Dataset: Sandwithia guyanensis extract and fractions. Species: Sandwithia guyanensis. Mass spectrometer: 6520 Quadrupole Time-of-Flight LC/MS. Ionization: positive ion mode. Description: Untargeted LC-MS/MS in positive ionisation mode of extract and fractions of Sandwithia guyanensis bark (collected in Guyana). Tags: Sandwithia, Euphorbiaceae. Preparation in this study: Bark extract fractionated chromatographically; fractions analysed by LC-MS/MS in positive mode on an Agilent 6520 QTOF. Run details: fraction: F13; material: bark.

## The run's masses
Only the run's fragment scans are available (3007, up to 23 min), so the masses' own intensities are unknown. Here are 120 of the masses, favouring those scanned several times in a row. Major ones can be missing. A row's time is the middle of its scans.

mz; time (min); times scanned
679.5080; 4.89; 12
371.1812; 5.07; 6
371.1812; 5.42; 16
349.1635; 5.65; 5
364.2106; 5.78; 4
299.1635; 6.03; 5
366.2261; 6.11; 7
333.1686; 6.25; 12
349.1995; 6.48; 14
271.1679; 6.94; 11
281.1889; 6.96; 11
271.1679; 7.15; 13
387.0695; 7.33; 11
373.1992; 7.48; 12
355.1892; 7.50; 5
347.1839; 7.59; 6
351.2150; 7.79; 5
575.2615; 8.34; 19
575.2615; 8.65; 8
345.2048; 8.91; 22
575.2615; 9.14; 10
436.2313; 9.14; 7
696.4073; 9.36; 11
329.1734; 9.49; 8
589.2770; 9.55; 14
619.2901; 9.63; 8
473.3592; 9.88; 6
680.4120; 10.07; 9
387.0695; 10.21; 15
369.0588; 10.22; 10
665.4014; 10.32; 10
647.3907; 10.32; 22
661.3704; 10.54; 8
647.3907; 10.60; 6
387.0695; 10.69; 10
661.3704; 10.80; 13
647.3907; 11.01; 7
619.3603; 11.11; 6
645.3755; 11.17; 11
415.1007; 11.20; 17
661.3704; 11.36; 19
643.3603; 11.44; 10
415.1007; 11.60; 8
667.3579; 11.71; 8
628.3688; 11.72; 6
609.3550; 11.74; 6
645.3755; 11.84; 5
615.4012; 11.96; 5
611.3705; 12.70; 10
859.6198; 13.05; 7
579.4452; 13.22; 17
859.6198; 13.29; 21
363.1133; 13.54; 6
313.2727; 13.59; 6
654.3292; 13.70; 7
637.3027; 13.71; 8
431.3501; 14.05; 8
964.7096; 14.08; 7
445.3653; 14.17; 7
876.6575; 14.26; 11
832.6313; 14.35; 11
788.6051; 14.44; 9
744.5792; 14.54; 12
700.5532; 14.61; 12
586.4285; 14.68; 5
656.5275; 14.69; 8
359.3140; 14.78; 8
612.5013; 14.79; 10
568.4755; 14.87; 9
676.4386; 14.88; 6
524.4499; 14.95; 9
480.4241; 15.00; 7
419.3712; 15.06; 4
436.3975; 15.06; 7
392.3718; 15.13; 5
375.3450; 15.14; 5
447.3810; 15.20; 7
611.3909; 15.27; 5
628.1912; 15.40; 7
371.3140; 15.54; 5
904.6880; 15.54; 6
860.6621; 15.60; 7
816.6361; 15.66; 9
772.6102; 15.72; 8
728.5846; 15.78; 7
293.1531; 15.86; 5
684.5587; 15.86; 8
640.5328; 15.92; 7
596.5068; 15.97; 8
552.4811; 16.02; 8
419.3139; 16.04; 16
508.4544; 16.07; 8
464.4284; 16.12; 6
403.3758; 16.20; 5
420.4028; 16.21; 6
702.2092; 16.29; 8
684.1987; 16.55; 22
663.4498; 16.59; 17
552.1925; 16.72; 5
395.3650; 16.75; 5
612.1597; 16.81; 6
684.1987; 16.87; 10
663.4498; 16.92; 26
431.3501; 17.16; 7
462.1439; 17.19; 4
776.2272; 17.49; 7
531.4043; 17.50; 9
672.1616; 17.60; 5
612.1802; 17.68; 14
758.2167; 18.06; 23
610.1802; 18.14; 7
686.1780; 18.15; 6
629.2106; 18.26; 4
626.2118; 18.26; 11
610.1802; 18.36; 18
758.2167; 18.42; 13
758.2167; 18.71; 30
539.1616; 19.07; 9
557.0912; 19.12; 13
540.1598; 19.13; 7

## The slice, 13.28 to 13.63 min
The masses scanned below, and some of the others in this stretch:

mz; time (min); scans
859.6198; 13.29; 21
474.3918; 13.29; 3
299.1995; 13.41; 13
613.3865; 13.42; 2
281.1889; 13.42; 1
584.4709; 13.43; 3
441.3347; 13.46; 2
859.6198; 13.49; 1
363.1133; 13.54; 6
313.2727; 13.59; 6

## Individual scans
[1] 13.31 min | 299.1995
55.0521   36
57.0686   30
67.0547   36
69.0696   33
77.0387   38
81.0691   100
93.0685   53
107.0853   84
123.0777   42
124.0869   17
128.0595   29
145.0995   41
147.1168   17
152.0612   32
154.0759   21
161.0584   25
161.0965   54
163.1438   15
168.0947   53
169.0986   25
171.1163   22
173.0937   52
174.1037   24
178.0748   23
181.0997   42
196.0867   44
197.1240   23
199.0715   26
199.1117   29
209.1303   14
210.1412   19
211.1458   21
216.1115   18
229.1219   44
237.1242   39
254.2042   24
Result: Ion formula C20H27O2+; adduct and structure open.

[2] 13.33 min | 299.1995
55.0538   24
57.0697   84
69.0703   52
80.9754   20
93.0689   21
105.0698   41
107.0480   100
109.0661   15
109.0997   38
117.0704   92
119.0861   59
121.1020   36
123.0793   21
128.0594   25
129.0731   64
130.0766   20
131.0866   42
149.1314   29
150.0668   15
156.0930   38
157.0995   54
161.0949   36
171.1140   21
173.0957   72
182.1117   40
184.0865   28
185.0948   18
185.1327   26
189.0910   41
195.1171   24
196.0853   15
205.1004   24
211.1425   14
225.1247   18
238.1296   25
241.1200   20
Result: Ion formula C20H27O2+; adduct and structure open.

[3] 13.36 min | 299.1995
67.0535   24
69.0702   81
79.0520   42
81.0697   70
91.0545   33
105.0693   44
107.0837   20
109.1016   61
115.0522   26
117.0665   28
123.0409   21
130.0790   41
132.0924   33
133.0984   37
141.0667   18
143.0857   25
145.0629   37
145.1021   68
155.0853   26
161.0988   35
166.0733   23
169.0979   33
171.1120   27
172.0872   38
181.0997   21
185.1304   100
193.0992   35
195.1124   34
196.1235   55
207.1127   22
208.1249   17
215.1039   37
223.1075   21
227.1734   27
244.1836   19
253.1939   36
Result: Tentative composition C20H27O2+.

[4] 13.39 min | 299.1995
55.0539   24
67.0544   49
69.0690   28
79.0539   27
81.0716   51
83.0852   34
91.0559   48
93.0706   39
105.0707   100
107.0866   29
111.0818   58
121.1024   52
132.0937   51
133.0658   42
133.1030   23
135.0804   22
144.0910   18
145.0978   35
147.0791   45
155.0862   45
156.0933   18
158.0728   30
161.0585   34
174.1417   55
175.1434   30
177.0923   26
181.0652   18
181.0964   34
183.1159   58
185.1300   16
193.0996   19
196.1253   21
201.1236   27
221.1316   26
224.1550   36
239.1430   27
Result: Ion formula C20H27O2+; adduct and structure open.

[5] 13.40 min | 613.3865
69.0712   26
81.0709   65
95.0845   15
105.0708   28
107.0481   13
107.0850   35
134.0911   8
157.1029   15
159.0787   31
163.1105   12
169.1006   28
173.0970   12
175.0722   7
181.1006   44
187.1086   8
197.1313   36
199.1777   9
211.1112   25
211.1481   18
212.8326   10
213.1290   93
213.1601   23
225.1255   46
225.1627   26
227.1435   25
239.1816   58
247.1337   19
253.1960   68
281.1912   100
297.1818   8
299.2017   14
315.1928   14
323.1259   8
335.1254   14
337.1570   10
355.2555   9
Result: Fragments with one fitting formula: 169.1006 C13H13+, 107.0850 C8H11+.

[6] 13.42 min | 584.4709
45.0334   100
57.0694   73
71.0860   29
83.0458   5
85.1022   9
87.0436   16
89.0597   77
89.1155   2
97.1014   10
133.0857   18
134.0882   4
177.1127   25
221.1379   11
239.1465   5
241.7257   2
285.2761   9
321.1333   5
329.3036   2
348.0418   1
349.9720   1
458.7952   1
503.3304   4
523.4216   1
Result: [M+NH4]+ of C30H62O9; a weak lead is CCCCCCCCCCCCCCOCCOCCOCCOCCOCCOCCOCCOCCO or something close to it. Estimated probability 0.54. Likely class: Organooxygen compounds.
Peaks: 45.0334 C2H5O+ | 57.0694 C4H9+ | 71.0860 C5H11+ | 85.1022 C6H13+ | 87.0436 C4H7O2+ | 89.0597 C4H9O2+ | 97.1014 C7H13+ | 133.0857 C6H13O3+ | 177.1127 C8H17O4+ | 221.1379 C10H21O5+

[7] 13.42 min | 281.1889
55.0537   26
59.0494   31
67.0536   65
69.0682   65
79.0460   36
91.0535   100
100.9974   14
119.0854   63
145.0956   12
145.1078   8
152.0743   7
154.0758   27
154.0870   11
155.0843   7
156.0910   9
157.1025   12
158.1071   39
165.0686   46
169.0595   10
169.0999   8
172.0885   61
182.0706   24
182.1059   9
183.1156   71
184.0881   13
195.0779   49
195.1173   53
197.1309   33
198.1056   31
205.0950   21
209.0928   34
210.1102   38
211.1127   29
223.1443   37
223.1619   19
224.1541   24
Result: Tentative composition C20H25O+.

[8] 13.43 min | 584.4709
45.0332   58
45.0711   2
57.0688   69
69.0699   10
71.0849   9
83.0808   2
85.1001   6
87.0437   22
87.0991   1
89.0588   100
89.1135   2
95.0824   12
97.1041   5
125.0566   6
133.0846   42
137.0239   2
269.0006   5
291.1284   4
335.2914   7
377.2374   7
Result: Tentative composition C30H66NO9+. This scan alone may not settle the call. Estimated probability 0.73.
Peaks: 45.0332 C2H5O+ | 69.0699 C5H9+ | 71.0849 C5H11+ | 87.0437 C4H7O2+ | 89.0588 C4H9O2+
Structure candidates for C30H62O9 [M+NH4]+, most likely first: CCCCCCCCCCCCCCOCCOCCOCCOCCOCCOCCOCCOCCO (0.29) | none of these (0.71)

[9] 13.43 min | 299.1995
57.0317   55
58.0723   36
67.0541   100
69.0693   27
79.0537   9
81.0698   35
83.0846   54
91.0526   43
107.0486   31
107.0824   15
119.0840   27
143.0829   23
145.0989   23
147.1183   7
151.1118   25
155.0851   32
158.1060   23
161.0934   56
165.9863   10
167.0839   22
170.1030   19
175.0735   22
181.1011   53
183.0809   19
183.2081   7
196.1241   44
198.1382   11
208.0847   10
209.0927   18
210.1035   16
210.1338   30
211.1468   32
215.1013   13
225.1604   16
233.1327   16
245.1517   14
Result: Ion formula C20H27O2+; adduct and structure open.

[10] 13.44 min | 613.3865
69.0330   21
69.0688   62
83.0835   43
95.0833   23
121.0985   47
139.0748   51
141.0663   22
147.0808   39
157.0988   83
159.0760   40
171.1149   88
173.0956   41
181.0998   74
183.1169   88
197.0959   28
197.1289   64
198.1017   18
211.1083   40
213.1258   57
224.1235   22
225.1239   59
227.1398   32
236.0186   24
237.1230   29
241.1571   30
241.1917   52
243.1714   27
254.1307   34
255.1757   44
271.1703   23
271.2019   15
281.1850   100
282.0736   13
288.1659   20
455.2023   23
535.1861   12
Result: Fragments with one fitting formula: 159.0760 C6H11N2O3+, 141.0663 C6H9N2O2+.

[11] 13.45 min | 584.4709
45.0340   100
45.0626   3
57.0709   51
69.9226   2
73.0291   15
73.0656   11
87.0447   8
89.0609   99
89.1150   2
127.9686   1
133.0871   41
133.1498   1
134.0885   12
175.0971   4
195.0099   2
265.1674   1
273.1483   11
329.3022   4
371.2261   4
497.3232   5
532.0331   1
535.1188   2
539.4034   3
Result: C30H66NO9+; most likely C30H62O9 as [M+NH4]+. No structure assigned. Estimated probability 0.74.
Peaks: 45.0340 C2H5O+ | 57.0709 C4H9+ | 73.0291 C3H5O2+ | 73.0656 C4H9O+ | 87.0447 C4H7O2+ | 175.0971 C8H15O4+ | 371.2261 C16H35O9+
Structure candidates for C30H62O9 [M+NH4]+, most likely first: CCCCCCCCCCCCCCOCCOCCOCCOCCOCCOCCOCCOCCO (0.46) | none of these (0.54)

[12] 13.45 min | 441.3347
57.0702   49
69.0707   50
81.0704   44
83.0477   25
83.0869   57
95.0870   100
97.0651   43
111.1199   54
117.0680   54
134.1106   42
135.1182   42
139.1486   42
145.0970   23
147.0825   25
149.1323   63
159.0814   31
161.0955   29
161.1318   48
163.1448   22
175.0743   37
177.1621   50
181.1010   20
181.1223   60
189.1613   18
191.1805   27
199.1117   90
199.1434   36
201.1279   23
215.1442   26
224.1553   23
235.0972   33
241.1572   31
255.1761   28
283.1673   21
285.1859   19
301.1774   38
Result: Ion formula C29H45O3+; adduct and structure open.

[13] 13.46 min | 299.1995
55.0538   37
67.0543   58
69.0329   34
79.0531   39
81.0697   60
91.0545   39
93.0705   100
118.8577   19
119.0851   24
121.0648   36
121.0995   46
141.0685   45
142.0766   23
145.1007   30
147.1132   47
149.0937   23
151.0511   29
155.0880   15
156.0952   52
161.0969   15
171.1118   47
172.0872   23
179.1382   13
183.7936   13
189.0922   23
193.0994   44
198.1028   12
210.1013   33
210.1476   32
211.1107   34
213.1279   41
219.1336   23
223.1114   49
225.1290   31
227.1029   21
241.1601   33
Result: Ion formula C20H27O2+; adduct and structure open.

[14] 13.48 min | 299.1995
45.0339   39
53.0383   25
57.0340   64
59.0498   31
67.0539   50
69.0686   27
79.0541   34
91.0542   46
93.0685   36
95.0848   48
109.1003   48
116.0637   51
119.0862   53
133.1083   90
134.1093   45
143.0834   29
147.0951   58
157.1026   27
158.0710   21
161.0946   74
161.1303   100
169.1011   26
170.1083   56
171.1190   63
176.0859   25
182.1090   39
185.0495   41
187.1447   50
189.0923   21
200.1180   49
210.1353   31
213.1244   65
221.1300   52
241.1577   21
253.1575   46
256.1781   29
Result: Tentative composition C20H27O2+.

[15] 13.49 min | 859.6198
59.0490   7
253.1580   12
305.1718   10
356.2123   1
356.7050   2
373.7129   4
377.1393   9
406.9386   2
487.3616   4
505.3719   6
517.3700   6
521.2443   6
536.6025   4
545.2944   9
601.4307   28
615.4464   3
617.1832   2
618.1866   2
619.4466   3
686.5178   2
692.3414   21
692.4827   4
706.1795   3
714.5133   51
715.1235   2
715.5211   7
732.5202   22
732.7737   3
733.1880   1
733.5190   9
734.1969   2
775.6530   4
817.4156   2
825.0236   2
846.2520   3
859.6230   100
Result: C45H84N6NaO8+; most likely C45H84N6O8 as [M+Na]+. No structure assigned. This scan alone may not settle the call. Estimated probability 0.74.
Peaks: 59.0490 C3H7O+ | 253.1580 C18H21O+ | 521.2443 C22H36N5NaO8+• | 545.2944 C26H42N4NaO7+ | 686.5178 C37H69N5NaO5+ | 714.5133 C38H69N5NaO6+ | 715.5211 C40H72N2NaO7+ | 733.5190 C37H70N6NaO7+ | 859.6230 precursor

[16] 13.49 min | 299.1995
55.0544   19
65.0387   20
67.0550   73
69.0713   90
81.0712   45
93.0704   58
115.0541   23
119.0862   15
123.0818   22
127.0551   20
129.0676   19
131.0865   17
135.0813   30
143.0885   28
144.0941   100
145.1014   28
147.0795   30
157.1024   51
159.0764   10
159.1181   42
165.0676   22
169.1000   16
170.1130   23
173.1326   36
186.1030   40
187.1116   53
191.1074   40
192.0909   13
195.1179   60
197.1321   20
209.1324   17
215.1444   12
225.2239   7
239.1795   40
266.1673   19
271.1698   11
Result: Tentative composition C20H27O2+. Estimated probability 0.90.
Peaks: 55.0544 C4H7+ | 65.0387 C5H5+ | 67.0550 C5H7+ | 93.0704 C7H9+ | 115.0541 C9H7+ | 119.0862 C9H11+ | 127.0551 C10H7+ | 131.0865 C10H11+ | 135.0813 C9H11O+ | 144.0941 C11H12+• | 145.1014 C11H13+ | 147.0795 C10H11O+ | 173.1326 C13H17+ | 186.1030 C13H14O+• | 187.1116 C13H15O+ | 191.1074 C12H15O2+ | 195.1179 C15H15+ | 197.1321 C15H17+ | 209.1324 C16H17+ | 239.1795 C18H23+ | 266.1673 C19H22O+• | 271.1698 C18H23O2+

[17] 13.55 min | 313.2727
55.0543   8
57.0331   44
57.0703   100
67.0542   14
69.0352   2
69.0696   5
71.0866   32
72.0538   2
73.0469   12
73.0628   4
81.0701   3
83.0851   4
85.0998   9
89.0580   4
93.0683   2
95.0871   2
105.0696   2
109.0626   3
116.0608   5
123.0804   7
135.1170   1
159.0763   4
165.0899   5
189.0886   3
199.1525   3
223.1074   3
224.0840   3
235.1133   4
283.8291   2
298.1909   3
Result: Ion formula C19H37O3+; adduct and structure open. Estimated probability 1.00.
Peaks: 55.0543 C4H7+ | 57.0331 C3H5O+ | 57.0703 C4H9+ | 67.0542 C5H7+ | 69.0696 C5H9+ | 83.0851 C6H11+ | 123.0804 C8H11O+

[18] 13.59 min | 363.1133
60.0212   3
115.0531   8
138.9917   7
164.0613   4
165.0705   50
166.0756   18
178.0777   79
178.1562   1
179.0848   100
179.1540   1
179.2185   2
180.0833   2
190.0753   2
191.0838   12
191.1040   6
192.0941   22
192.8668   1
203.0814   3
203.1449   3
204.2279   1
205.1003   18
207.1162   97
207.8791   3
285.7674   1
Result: Tentative composition C23H20ClO2+. Estimated probability 0.55.
Peaks: 165.0705 C13H9+ | 178.0777 C14H10+• | 179.0848 C14H11+ | 192.0941 C15H12+• | 207.1162 C16H15+

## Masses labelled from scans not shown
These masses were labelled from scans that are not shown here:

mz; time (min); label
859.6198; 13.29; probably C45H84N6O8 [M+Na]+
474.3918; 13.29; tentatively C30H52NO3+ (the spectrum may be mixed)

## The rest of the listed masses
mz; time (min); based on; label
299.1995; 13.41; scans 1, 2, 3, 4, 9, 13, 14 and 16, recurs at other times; probably C20H27O2+ (perhaps background, or a peak's tail)
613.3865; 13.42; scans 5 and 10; unlabelled
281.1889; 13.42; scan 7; tentatively C20H25O+
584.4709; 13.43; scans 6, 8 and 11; tentatively CCCCCCCCCCCCCCOCCOCCOCCOCCOCCOCCOCCOCCO or an isomer, C30H62O9 [M+NH4]+, usually a lab contaminant
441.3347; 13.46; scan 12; probably C29H45O3+
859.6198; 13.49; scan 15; probably C45H84N6O8 [M+Na]+
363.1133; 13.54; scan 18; tentatively C23H20ClO2+
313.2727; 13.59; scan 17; C19H37O3+